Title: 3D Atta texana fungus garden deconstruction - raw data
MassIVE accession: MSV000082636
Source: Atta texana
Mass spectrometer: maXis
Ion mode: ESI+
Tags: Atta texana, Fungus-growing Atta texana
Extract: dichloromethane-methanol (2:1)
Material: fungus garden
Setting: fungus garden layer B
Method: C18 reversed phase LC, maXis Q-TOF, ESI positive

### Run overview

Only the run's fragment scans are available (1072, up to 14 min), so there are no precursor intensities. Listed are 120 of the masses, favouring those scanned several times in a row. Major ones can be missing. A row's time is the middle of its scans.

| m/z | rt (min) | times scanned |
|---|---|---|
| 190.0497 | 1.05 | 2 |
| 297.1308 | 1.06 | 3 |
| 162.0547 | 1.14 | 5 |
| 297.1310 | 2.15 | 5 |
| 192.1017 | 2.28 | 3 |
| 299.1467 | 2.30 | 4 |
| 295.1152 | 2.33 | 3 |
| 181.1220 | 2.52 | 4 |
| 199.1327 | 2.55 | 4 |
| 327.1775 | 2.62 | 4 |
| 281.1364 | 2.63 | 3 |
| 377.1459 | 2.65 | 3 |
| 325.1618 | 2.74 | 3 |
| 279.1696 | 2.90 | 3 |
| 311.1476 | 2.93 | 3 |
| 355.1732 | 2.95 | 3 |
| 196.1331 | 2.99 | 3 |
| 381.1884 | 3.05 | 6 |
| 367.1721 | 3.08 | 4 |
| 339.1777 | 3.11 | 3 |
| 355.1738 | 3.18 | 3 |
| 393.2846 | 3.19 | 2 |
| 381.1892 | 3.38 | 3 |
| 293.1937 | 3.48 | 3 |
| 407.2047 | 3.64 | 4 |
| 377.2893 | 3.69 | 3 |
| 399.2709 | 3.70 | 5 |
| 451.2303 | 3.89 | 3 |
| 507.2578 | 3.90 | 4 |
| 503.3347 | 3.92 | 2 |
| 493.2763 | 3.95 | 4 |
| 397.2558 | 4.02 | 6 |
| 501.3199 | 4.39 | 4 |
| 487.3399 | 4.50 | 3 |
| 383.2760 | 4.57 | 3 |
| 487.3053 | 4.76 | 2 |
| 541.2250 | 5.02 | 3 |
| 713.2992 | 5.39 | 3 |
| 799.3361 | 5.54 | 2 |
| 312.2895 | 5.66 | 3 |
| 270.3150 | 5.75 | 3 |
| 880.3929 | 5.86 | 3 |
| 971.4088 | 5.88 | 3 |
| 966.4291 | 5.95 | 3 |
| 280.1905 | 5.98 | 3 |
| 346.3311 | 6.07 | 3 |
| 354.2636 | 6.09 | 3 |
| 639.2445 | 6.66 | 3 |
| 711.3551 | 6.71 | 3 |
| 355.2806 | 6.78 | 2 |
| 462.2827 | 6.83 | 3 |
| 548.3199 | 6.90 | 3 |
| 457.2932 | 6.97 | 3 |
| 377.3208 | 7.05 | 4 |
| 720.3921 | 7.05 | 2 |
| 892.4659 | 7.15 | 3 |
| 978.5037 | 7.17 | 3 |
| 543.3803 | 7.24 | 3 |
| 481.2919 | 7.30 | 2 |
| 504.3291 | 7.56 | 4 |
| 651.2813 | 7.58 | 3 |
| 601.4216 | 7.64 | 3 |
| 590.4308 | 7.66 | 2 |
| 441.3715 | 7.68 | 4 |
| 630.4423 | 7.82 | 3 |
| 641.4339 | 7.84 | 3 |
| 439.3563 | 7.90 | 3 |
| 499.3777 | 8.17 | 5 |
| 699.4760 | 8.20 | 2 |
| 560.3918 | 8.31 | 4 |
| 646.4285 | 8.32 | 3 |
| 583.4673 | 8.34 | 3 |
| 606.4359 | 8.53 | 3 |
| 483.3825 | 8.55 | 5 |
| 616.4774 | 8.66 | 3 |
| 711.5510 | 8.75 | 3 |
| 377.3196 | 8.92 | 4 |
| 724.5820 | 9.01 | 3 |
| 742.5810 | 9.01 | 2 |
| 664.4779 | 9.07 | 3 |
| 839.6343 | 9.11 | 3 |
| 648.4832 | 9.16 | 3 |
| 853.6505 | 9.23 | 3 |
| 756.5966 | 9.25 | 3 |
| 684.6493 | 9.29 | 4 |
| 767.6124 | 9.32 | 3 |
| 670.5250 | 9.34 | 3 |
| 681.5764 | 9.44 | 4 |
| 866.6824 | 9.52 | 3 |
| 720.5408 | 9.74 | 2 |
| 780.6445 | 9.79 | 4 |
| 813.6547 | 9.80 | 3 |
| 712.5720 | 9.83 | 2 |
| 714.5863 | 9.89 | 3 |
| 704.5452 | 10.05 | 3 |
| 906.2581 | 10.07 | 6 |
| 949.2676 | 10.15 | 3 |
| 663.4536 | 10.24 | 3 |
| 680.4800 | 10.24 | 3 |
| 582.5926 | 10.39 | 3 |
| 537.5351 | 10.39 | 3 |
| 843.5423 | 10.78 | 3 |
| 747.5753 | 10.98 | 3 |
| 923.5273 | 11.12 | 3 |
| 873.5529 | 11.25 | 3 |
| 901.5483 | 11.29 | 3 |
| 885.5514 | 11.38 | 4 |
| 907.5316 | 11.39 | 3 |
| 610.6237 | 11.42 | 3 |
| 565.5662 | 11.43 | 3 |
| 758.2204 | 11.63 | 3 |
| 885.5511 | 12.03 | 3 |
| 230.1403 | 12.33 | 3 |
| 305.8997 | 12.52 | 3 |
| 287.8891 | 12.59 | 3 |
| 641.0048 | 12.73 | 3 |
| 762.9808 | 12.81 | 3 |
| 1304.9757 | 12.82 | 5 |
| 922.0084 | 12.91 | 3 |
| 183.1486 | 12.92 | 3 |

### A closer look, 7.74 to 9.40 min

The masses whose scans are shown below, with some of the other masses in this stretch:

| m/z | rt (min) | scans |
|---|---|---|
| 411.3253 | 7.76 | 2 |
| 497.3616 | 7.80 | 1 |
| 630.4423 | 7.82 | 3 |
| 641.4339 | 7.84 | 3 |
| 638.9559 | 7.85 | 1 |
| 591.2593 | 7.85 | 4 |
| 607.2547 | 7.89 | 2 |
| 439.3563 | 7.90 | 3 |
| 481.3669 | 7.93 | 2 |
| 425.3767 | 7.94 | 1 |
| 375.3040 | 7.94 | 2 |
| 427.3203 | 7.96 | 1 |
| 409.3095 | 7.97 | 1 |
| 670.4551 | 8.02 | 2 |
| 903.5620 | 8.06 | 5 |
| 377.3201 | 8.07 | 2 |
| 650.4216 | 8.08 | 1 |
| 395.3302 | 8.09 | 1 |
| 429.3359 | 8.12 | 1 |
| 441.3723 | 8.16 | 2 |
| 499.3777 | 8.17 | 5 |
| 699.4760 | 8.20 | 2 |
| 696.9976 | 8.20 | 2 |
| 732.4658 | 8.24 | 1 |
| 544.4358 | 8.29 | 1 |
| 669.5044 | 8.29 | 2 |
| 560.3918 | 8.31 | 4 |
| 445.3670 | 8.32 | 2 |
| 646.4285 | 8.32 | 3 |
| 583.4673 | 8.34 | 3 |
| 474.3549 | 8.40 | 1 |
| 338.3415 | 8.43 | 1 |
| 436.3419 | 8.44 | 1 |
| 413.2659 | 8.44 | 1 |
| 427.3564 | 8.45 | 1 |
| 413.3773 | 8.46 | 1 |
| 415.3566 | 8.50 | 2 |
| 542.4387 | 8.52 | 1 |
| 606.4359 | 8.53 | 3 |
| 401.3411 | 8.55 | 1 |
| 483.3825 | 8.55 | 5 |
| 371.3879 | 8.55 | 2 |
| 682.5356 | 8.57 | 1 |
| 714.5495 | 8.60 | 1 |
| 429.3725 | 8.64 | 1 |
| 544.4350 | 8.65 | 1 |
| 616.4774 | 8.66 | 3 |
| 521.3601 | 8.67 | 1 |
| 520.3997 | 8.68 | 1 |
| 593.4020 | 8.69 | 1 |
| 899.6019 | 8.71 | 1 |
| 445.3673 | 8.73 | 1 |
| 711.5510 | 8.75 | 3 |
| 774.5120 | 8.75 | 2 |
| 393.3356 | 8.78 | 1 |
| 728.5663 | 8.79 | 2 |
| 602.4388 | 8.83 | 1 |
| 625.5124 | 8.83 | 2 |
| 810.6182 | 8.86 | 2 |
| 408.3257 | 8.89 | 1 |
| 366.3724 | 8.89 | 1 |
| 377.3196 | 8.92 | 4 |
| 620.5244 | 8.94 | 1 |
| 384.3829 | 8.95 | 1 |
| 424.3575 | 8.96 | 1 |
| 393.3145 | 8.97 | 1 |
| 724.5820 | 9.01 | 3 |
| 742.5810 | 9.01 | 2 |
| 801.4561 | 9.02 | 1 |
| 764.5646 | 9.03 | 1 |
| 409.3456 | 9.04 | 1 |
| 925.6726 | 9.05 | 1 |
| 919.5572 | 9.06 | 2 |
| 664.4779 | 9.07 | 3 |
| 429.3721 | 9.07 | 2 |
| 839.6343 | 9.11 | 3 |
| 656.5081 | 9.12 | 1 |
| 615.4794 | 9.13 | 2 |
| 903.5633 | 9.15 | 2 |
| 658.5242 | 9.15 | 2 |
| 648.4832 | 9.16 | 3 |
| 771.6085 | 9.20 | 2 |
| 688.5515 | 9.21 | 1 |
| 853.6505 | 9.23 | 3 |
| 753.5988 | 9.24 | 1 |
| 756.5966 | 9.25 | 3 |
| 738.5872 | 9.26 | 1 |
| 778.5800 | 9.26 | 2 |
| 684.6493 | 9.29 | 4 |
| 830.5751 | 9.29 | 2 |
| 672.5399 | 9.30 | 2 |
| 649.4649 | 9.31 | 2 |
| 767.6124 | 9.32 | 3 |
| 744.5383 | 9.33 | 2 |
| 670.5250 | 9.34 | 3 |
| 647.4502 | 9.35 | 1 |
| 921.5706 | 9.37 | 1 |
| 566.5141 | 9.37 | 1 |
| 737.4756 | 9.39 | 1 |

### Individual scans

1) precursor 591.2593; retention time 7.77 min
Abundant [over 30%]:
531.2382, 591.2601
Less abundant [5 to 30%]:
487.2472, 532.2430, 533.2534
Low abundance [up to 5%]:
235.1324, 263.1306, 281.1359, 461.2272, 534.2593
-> Ion C35H35N4O5+, likely [M+H]+ of C35H34N4O5; structure open. A better scan would help confirm this.
Peak formulas, by exact mass: m/z 235.1324 C14H19O3+ | m/z 531.2382 C33H31N4O3+ (loss of C2H4O2) | m/z 533.2534 C33H33N4O3+ (loss of C2H2O2) | m/z 591.2601 C35H35N4O5+ (precursor)

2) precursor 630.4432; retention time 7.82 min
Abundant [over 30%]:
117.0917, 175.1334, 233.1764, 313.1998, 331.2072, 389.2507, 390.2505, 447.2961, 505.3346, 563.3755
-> Small ions: 117.0917 C6H13O2+. No formula scored well. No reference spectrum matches.

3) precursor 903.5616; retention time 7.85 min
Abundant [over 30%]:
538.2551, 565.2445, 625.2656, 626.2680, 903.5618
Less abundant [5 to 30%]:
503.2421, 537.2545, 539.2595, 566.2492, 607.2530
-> Ion formula probably C55H75N4O7+. A better scan would help confirm this.
Structure candidates for C55H74N4O7 [M+H]+, most likely first: C=Cc1c(C)c2cc3nc(c4c5nc(cc6[nH]c(cc1[nH]2)c(C)c6CC)C(C)=C5C(=O)OC4(O)C(=O)OC)C(CCC(=O)OCC=C(C)CCCC(C)CCCC(C)CCCC(C)C)C3C 0.10 | C=Cc1c(C)c2cc3nc(c4c5nc(cc6[nH]c(cc1[nH]2)c(C)c6CC)C(C)=C5C1(O)OOC41C(=O)OC)C(CCC(=O)OCC=C(C)CCCC(C)CCCC(C)CCCC(C)C)C3C 0.05 | other 0.85
Peak formulas, by exact mass: m/z 538.2551 C29H36N3O7+ | m/z 565.2445 C33H33N4O5+ | m/z 607.2530 C35H35N4O6+ | m/z 625.2656 C35H37N4O7+ | m/z 903.5618 C55H75N4O7+ (precursor)

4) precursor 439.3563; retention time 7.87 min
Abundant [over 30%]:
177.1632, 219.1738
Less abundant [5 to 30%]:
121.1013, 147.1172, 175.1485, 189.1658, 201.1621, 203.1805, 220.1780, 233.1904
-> Ion C30H47O2+, likely [M+H]+ of C30H46O2; structure open.
Peak formulas, by exact mass: m/z 121.1013 C9H13+ | m/z 147.1172 C11H15+ | m/z 175.1485 C13H19+ | m/z 177.1632 C13H21+ | m/z 219.1738 C15H23O+ | m/z 233.1904 C16H25O+

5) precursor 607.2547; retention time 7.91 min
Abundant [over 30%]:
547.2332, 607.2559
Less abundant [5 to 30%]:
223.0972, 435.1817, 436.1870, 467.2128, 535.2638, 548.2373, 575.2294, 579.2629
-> Ion formula probably C35H35N4O6+. A better scan would help confirm this.
Peak formulas, by exact mass: m/z 436.1870 C24H26N3O5+ | m/z 467.2128 C33H27N2O+ | m/z 547.2332 C33H31N4O4+ (loss of C2H4O2) | m/z 575.2294 C34H31N4O5+ (loss of CH4O) | m/z 607.2559 C35H35N4O6+ (precursor)

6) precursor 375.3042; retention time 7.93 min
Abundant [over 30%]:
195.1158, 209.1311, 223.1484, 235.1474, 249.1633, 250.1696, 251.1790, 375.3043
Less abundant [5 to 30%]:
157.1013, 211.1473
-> Ion formula probably C28H39+. A better scan would help confirm this.
Peak formulas, by exact mass: m/z 157.1013 C12H13+ | m/z 195.1158 C15H15+ | m/z 211.1473 C16H19+ | m/z 223.1484 C17H19+ | m/z 235.1474 C18H19+ | m/z 249.1633 C19H21+ | m/z 251.1790 C19H23+ | m/z 375.3043 C28H39+ (precursor)

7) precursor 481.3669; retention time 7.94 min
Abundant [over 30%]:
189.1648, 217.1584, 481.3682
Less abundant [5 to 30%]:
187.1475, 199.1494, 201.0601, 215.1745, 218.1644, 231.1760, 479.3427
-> Composition C32H49O3+; not identified further. A better scan would help confirm this.

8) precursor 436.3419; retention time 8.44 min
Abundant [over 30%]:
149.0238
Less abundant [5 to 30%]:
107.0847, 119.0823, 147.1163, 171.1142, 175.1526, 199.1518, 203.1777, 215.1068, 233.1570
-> Ion formula probably C26H46NO4+.
Structure candidates for C26H42O4 [M+NH4]+, most likely first: Dinonyl phthalate, CCCCCCCCCOC(=O)c1ccccc1C(=O)OCCCCCCCCC 0.10 | Octyl decyl phthalate, CCCCCCCCCCOC(=O)c1ccccc1C(=O)OCCCCCCCC 0.04 | bis(2-ethylheptyl) benzene-1,2-dicarboxylate, CCCCCC(CC)COC(=O)c1ccccc1C(=O)OCC(CC)CCCCC 0.03 | other 0.83
Peak formulas, by exact mass: m/z 107.0847 C8H11+ | m/z 147.1163 C11H15+ | m/z 149.0238 C8H5O3+ | m/z 215.1068 C14H15O2+

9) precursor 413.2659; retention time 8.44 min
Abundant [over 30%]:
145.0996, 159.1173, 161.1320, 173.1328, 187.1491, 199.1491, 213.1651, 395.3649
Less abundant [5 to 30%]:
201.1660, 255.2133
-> Tentatively Diisooctyl phthalate, CC(C)CCCCCOC(=O)c1ccccc1C(=O)OCCCCCC(C)C or a related isomer (C24H38O4, [M+Na]+). Likely class: Benzene and substituted derivatives. A better scan would help confirm this.
Peak formulas, by exact mass: m/z 159.1173 C12H15+ | m/z 161.1320 C12H17+ | m/z 173.1328 C13H17+

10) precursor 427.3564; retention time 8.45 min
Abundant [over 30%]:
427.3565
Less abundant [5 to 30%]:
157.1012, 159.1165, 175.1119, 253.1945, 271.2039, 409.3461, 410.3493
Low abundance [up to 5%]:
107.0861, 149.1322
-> Ion C29H47O2+, likely [M+H]+ of C29H46O2; structure open. Likely class: Steroids and steroid derivatives.
Peak formulas, by exact mass: m/z 107.0861 C8H11+ | m/z 149.1322 C11H17+ | m/z 157.1012 C12H13+ | m/z 159.1165 C12H15+ | m/z 175.1119 C12H15O+ | m/z 253.1945 C19H25+ | m/z 409.3461 C29H45O+ (loss of H2O) | m/z 427.3565 C29H47O2+ (precursor)

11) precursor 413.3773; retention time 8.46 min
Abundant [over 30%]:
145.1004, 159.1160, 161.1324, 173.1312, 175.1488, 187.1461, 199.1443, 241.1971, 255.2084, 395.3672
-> Composition C29H49O+; not identified further. A better scan would help confirm this.

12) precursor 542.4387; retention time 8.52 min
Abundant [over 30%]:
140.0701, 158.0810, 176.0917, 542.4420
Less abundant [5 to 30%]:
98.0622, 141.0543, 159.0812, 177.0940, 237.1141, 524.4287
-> Losses from the precursor: H2O to 524.4287. Tentative formulas, best first: C31H60NO6+, score 0.87. The first would be C31H59NO6 as [M+H]+. Assuming C31H60NO6+: assigned product ions: 524.4287 C31H58NO5+, 176.0917 C7H14NO4+, 159.0812 C11H11O+, 158.0810 C7H12NO3+, 141.0543 C7H9O3+, 140.0701 C7H10NO2+. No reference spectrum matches.

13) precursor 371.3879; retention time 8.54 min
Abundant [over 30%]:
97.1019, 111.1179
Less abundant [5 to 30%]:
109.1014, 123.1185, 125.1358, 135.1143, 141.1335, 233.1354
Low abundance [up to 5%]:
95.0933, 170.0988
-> Small ions: 109.1014 C8H13+, 97.1019 C7H13+. No formula scored well. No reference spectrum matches.

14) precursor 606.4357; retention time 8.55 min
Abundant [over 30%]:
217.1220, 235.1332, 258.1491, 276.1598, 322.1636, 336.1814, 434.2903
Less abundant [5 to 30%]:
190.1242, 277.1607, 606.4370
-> Ion formula probably C35H60NO7+. A better scan would help confirm this.
Peak formulas, by exact mass: m/z 217.1220 C14H17O2+ | m/z 235.1332 C14H19O3+ | m/z 258.1491 C16H20NO2+ | m/z 276.1598 C16H22NO3+ | m/z 322.1636 C17H24NO5+ | m/z 336.1814 C18H26NO5+ | m/z 434.2903 C25H40NO5+ | m/z 606.4370 C35H60NO7+ (precursor)

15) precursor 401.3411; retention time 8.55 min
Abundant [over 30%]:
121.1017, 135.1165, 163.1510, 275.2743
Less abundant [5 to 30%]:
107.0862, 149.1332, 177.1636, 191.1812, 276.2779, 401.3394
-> Ion C27H45O2+, likely [M+H]+ of C27H44O2; structure open.
Peak formulas, by exact mass: m/z 107.0862 C8H11+ | m/z 121.1017 C9H13+ | m/z 135.1165 C10H15+ | m/z 149.1332 C11H17+ | m/z 177.1636 C13H21+ | m/z 275.2743 C20H35+ | m/z 401.3394 C27H45O2+ (precursor)

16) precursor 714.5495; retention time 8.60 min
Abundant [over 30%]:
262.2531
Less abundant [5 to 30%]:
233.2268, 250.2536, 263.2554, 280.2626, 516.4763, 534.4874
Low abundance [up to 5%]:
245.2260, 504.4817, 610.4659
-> Tentatively the lipid HexCer 34:2;O3 (C40H75NO9, [M+H]+).
Peak formulas, by exact mass: m/z 233.2268 C17H29+ | m/z 250.2536 C17H32N+ | m/z 262.2531 C18H32N+ | m/z 280.2626 C18H34NO+ | m/z 516.4763 C34H62NO2+ | m/z 534.4874 C34H64NO3+ | m/z 610.4659 C35H64NO7+

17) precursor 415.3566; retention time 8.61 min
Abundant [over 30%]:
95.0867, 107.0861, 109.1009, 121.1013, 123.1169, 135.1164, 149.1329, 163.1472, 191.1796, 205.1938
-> Ion C28H47O2+, likely [M+H]+ of C28H46O2; structure open.
Peak formulas, by exact mass: m/z 107.0861 C8H11+ | m/z 109.1009 C8H13+ | m/z 121.1013 C9H13+ | m/z 123.1169 C9H15+ | m/z 135.1164 C10H15+ | m/z 149.1329 C11H17+ | m/z 163.1472 C12H19+ | m/z 191.1796 C14H23+ | m/z 205.1938 C15H25+

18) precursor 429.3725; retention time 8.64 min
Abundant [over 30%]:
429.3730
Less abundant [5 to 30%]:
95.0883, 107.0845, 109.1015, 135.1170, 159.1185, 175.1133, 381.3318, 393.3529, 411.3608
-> Composition C29H49O2+; not identified further. A better scan would help confirm this.

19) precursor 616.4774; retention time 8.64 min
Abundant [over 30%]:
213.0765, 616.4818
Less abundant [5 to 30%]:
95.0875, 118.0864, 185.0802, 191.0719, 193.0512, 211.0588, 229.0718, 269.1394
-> Likely siloxane background ion. A better scan would help confirm this.

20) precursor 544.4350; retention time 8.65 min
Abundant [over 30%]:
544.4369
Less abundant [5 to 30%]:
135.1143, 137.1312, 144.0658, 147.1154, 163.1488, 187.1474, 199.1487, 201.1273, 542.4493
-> Ion formula probably C34H58NO4+.

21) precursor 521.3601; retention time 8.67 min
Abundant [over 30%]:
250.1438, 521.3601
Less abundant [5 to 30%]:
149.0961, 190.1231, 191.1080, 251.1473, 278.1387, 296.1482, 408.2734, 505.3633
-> Composition C32H50NaO4+; not identified further. A better scan would help confirm this. Some main peaks are unassigned, so the spectrum may be mixed.

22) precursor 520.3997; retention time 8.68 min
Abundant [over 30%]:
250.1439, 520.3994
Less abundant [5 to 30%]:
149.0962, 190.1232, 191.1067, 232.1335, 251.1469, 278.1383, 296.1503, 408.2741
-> Tentative formulas, best first: C31H54NO5+, score 0.81. Assuming C31H54NO5+: peaks explained: 408.2741 C23H38NO5+, 296.1503 C15H22NO5+, 278.1383 C15H20NO4+, 250.1439 C14H20NO3+, 232.1335 C14H18NO2+, 191.1067 C12H15O2+, 190.1232 C12H16NO+, 149.0962 C10H13O+. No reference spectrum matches.

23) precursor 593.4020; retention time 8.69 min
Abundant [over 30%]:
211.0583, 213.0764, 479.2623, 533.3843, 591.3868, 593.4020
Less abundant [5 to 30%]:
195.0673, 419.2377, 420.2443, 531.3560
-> Composition C32H58NaO8+; not identified further. A better scan would help confirm this.

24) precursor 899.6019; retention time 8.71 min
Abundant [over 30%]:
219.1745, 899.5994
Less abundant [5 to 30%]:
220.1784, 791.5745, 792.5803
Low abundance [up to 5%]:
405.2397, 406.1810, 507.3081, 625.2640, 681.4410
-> Ion formula probably C56H83O9+. This ion alone may not settle the call.
Peak formulas, by exact mass: m/z 219.1745 C15H23O+ | m/z 899.5994 C56H83O9+ (precursor)

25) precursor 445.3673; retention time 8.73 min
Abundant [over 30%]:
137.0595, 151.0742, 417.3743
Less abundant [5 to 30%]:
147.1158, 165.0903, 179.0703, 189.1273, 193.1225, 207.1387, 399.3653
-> Ion formula probably C29H49O3+.
Peak formulas, by exact mass: m/z 137.0595 C8H9O2+ | m/z 147.1158 C11H15+ | m/z 165.0903 C10H13O2+ | m/z 179.0703 C10H11O3+ | m/z 189.1273 C13H17O+ | m/z 193.1225 C12H17O2+ | m/z 207.1387 C13H19O2+ | m/z 417.3743 C28H49O2+ (loss of CO)

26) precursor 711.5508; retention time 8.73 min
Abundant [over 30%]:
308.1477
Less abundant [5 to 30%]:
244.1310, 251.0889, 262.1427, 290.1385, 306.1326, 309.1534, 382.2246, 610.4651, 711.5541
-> Tentative formulas, best first: C40H75N2O8+, score 0.31. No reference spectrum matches.

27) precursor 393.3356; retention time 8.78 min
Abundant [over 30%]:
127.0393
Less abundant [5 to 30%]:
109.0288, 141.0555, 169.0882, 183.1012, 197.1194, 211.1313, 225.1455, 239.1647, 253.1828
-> Ion formula probably C25H45O3+. A better scan would help confirm this.
Structure candidates for C25H44O3 [M+H]+, most likely first: CCC1C(O)C2C3CCC(C(C)CCO)C3(C)CCC2C2(C)CCC(O)CC12 0.09 | 3-(8-butylpentadecan-8-yloxy)benzene-1,2-diol, CCCCCCCC(CCCC)(CCCCCCC)Oc1cccc(O)c1O 0.04 | 3-(6-pentyltetradecan-6-yloxy)benzene-1,2-diol, CCCCCCCCC(CCCCC)(CCCCC)Oc1cccc(O)c1O 0.04 | 3-(7-hexyltridecan-7-yloxy)benzene-1,2-diol, CCCCCCC(CCCCCC)(CCCCCC)Oc1cccc(O)c1O 0.03 | other 0.80
Peak formulas, by exact mass: m/z 109.0288 C6H5O2+ | m/z 127.0393 C6H7O3+ | m/z 183.1012 C10H15O3+ | m/z 239.1647 C14H23O3+

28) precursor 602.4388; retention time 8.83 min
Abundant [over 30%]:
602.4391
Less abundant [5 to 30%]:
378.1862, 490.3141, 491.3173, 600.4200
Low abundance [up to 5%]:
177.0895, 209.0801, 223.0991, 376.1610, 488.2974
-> Ion formula probably C34H61NNaO6+. Likely class: Benzene and substituted derivatives.
Peak formulas, by exact mass: m/z 209.0801 C11H13O4+ | m/z 488.2974 C26H43NNaO6+ | m/z 490.3141 C26H45NNaO6+ | m/z 602.4391 C34H61NNaO6+ (precursor)

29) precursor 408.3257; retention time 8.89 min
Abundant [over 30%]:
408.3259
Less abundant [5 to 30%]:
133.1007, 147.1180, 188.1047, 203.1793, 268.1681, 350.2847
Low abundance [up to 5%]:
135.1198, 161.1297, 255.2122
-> Ion C28H42NO+, likely [M+H]+ of C28H41NO; structure open.

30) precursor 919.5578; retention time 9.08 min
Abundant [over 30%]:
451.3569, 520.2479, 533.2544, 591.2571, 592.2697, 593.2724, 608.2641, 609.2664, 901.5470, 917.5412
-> Ion formula probably C55H75N4O8+.
Peak formulas, by exact mass: m/z 451.3569 C31H47O2+ | m/z 520.2479 C34H34NO4+ | m/z 592.2697 C37H38NO6+ | m/z 608.2641 C37H38NO7+ | m/z 901.5470 C55H73N4O7+ (loss of H2O)

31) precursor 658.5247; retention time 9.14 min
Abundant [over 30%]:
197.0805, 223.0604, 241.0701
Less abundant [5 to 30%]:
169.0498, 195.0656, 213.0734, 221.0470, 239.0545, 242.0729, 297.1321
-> Ion formula probably C37H72NO8+.
Peak formulas, by exact mass: m/z 169.0498 C8H9O4+ | m/z 195.0656 C10H11O4+ | m/z 197.0805 C10H13O4+ | m/z 223.0604 C11H11O5+ | m/z 239.0545 C11H11O6+ | m/z 241.0701 C11H13O6+ | m/z 297.1321 C15H21O6+

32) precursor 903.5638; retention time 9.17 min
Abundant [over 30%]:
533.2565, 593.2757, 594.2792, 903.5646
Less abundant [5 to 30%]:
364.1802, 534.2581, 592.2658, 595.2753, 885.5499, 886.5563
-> Ion formula probably C55H75N4O7+.
Peak formulas, by exact mass: m/z 364.1802 C25H22N3+ | m/z 533.2565 C33H33N4O3+ | m/z 592.2658 C37H38NO6+ | m/z 593.2757 C35H37N4O5+ | m/z 885.5499 C55H73N4O6+ (loss of H2O) | m/z 886.5563 C55H74N4O6+• | m/z 903.5646 C55H75N4O7+ (precursor)

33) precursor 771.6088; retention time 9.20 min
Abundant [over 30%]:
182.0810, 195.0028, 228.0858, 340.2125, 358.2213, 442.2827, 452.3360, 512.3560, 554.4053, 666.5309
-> Ion C43H83N2O9+, likely [M+NH4]+ of C43H79NO9; structure open.
Peak formulas, by exact mass: m/z 182.0810 C9H12NO3+ | m/z 228.0858 C10H14NO5+ | m/z 340.2125 C18H30NO5+ | m/z 358.2213 C18H32NO6+ | m/z 452.3360 C26H46NO5+ | m/z 512.3560 C28H50NO7+ | m/z 554.4053 C31H56NO7+ | m/z 666.5309 C39H72NO7+

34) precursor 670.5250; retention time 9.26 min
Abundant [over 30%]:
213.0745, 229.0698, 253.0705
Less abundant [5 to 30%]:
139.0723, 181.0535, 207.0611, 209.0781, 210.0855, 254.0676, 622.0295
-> Ion C38H72NO8+, likely [M+NH4]+ of C38H68O8; structure open. A better scan would help confirm this.
Structure candidates for C38H68O8 [M+NH4]+, most likely first: CCCCCCCCCCCCC(O)C1CCC(C(O)CCCC2OC(C)(C)OC2CCCCCC(O)CC2=CC(C)OC2=O)O1 0.15 | CCCCCCCCCCCCC(O)C1CCC(C(O)CCC2CC(CCCCCC(O)CC3=CC(C)OC3=O)OC(C)(C)O2)O1 0.09 | CCCCCCCCCCCCC1OC(C)(C)OC1CCC(O)C1CCC(CC(O)CCCCCC(O)CC2=CC(C)OC2=O)O1 0.07 | CCCCCCCCCCCCC(O)C1CCC(C(O)CCC(O)C2CCC(CCCCCCC(O)CC3=CC(C)OC3=O)O2)O1 0.04 | other 0.65
Peak formulas, by exact mass: m/z 213.0745 C10H13O5+ | m/z 229.0698 C10H13O6+ | m/z 253.0705 C12H13O6+

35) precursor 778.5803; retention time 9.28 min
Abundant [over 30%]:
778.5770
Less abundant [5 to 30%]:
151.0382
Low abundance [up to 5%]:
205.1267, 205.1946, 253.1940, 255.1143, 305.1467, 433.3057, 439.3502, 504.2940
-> Ion formula probably C43H81NNaO9+. A better scan would help confirm this.
Peak formulas, by exact mass: m/z 151.0382 C8H7O3+ | m/z 205.1946 C15H25+ | m/z 253.1940 C19H25+ | m/z 778.5770 C43H81NNaO9+ (precursor)

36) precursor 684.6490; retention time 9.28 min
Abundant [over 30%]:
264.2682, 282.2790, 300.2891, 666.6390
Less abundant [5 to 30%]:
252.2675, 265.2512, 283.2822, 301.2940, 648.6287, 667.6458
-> Tentatively the lipid Cer 42:0;O4 (C42H85NO5, [M+H]+).
Peak formulas, by exact mass: m/z 252.2675 C17H34N+ | m/z 264.2682 C18H34N+ | m/z 265.2512 C18H33O+ | m/z 282.2790 C18H36NO+ | m/z 300.2891 C18H38NO2+ | m/z 648.6287 C42H82NO3+ (loss of 2 H2O) | m/z 666.6390 C42H84NO4+ (loss of H2O)

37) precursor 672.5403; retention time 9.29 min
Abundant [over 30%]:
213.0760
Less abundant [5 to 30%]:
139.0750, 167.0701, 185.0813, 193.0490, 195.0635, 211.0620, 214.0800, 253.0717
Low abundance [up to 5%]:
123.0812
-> Ion formula probably C38H74NO8+.
Peak formulas, by exact mass: m/z 123.0812 C8H11O+ | m/z 139.0750 C8H11O2+ | m/z 167.0701 C9H11O3+ | m/z 185.0813 C9H13O4+ | m/z 193.0490 C10H9O4+ | m/z 213.0760 C10H13O5+ | m/z 253.0717 C12H13O6+

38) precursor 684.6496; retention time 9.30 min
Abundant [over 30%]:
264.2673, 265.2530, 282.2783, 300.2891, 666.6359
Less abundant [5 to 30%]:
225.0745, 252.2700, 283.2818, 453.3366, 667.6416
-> Tentatively the lipid Cer 42:0;O4 (C42H85NO5, [M+H]+).
Peak formulas, by exact mass: m/z 264.2673 C18H34N+ | m/z 265.2530 C18H33O+ | m/z 282.2783 C18H36NO+ | m/z 300.2891 C18H38NO2+ | m/z 666.6359 C42H84NO4+ (loss of H2O)

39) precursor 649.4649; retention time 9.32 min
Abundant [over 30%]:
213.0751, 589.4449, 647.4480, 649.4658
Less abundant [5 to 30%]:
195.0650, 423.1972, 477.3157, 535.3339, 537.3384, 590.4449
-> Losses from the precursor: C2H4O2 to 589.4449. No formula scored well. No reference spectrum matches.

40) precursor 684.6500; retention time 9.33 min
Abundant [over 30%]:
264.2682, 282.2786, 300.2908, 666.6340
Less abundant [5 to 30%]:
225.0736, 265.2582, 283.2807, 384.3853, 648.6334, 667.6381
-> Likely the lipid Cer 42:0;O4 (C42H85NO5, [M+H]+). A better scan would help confirm this.
Peak formulas, by exact mass: m/z 264.2682 C18H34N+ | m/z 282.2786 C18H36NO+ | m/z 300.2908 C18H38NO2+

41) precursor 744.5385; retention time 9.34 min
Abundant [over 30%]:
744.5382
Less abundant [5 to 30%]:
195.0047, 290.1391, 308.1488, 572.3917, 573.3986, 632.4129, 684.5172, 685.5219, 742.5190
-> Losses from the precursor: C2H4O2 to 684.5172. No formula scored well. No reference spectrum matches.

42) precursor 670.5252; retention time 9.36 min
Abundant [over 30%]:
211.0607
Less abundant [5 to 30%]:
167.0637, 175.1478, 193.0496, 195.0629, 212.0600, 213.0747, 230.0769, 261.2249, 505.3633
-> Ion C38H72NO8+, likely [M+NH4]+ of C38H68O8; structure open. A better scan would help confirm this.
Structure candidates for C38H68O8 [M+NH4]+, most likely first: CCCCCCCCCCCCC(O)C1CCC(C(O)CCCC2OC(C)(C)OC2CCCCCC(O)CC2=CC(C)OC2=O)O1 0.15 | CCCCCCCCCCCCC(O)C1CCC(C(O)CCC2CC(CCCCCC(O)CC3=CC(C)OC3=O)OC(C)(C)O2)O1 0.09 | CCCCCCCCCCCCC1OC(C)(C)OC1CCC(O)C1CCC(CC(O)CCCCCC(O)CC2=CC(C)OC2=O)O1 0.07 | CCCCCCCCCCCCC(O)C1CCC(C(O)CCC(O)C2CCC(CCCCCCC(O)CC3=CC(C)OC3=O)O2)O1 0.04 | other 0.65
Peak formulas, by exact mass: m/z 175.1478 C13H19+ | m/z 193.0496 C10H9O4+ | m/z 211.0607 C10H11O5+ | m/z 213.0747 C10H13O5+

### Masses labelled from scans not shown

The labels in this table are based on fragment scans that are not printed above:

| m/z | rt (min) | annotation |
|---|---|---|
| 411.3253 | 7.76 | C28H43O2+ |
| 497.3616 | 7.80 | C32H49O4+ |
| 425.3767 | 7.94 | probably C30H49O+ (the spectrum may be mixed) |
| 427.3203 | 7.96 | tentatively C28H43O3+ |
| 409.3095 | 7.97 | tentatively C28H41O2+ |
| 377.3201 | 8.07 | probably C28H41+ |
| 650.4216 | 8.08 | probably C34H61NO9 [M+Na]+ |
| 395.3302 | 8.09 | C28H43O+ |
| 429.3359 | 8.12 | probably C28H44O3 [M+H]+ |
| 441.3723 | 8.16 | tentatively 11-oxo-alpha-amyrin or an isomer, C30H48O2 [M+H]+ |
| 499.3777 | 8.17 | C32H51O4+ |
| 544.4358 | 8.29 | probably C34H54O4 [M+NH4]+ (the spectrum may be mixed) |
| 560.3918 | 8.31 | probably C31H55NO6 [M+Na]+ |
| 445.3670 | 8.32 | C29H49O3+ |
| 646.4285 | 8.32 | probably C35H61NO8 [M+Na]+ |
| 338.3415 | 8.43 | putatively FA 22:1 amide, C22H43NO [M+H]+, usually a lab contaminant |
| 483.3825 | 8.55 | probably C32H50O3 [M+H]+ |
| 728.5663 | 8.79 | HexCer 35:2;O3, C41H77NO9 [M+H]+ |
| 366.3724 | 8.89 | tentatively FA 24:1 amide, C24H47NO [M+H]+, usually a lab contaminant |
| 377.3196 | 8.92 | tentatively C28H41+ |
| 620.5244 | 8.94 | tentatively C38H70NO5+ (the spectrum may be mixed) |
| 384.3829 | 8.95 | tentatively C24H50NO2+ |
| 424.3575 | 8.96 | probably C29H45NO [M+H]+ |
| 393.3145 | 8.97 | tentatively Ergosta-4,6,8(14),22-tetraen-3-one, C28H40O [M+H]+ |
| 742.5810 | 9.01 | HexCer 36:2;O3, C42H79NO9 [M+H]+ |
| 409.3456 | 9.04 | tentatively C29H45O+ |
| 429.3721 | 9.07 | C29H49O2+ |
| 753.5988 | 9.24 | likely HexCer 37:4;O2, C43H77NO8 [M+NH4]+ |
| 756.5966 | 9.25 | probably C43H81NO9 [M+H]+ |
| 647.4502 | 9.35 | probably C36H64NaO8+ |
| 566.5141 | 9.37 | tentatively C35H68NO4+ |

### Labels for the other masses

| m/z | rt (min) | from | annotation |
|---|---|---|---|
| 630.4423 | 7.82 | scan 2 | no label |
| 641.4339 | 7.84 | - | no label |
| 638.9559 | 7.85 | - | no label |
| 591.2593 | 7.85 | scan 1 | probably C35H34N4O5 [M+H]+ |
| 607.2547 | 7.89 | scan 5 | tentatively C35H35N4O6+ |
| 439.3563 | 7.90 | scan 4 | probably C30H46O2 [M+H]+ |
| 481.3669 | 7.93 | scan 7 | probably C32H49O3+ |
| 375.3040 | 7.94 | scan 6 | tentatively C28H39+ |
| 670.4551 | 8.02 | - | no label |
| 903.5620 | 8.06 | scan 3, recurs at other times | tentatively C55H75N4O7+ (perhaps background, or a peak's tail) |
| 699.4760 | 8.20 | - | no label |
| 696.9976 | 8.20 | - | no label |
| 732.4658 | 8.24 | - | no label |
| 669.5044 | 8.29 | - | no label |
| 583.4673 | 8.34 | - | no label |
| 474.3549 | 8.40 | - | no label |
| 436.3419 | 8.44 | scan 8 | tentatively C26H46NO4+ |
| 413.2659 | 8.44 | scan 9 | tentatively Diisooctyl phthalate or an isomer, C24H38O4 [M+Na]+, usually a lab contaminant |
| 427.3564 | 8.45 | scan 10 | probably C29H46O2 [M+H]+ |
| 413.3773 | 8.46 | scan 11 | probably C29H49O+ |
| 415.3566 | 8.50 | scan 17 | probably C28H46O2 [M+H]+ |
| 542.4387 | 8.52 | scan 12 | no label |
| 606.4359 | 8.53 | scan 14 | tentatively C35H60NO7+ |
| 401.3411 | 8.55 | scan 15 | probably C27H44O2 [M+H]+ |
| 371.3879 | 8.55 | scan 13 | no label |
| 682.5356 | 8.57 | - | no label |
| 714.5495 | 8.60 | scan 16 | tentatively HexCer 34:2;O3, C40H75NO9 [M+H]+ |
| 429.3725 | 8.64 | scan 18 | probably C29H49O2+ |
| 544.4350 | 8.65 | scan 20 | tentatively C34H58NO4+ |
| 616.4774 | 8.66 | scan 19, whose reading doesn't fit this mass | no label |
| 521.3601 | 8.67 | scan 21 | probably C32H50NaO4+ (the spectrum may be mixed) |
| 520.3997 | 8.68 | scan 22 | no label |
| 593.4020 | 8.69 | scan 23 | probably C32H58NaO8+ |
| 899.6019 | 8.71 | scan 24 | tentatively C56H83O9+ |
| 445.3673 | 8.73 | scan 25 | tentatively C29H49O3+ |
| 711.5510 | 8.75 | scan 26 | no label |
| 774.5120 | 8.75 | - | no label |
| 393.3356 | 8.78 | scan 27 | tentatively C25H45O3+ |
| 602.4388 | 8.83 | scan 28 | tentatively C34H61NNaO6+ |
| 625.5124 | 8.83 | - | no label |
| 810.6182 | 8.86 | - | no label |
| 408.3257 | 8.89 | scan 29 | probably C28H41NO [M+H]+ |
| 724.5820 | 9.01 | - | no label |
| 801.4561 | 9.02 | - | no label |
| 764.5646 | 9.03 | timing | probably [M+Na]+ of the molecule that gives 742.5810 (HexCer 36:2;O3) |
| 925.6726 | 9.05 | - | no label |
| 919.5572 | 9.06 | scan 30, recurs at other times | tentatively C55H75N4O8+ (perhaps background, or a peak's tail) |
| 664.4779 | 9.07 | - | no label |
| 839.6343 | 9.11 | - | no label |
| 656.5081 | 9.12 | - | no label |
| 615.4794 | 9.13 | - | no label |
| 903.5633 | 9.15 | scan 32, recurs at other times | tentatively C55H75N4O7+ (perhaps background, or a peak's tail) |
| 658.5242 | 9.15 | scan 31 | tentatively C37H72NO8+ |
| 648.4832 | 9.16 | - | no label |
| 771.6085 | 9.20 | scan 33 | probably C43H79NO9 [M+NH4]+ |
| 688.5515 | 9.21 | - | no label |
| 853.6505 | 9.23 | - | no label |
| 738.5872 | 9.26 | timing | probably [M+H-H2O]+ of the molecule that gives 756.5966 (C43H81NO9) |
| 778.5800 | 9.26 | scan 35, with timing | probably [M+Na]+ of the molecule that gives 756.5966 (C43H81NO9) |
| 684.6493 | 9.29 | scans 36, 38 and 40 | likely Cer 42:0;O4, C42H85NO5 [M+H]+ |
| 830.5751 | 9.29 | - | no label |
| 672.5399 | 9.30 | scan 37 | tentatively C38H74NO8+ |
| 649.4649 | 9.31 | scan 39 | no label |
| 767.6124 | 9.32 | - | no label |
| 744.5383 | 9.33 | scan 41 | no label |
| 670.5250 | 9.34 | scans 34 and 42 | probably C38H68O8 [M+NH4]+ |
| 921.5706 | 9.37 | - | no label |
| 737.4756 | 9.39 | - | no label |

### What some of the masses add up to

- At 9.01 min, 2 masses probably come from one molecule, HexCer 36:2;O3 (C42H79NO9): 742.5810 [M+H]+ and 764.5646 [M+Na]+.
- At 9.25 min, 3 masses probably come from one molecule, C43H81NO9: 756.5966 [M+H]+, 778.5800 [M+Na]+ and 738.5872 [M+H-H2O]+.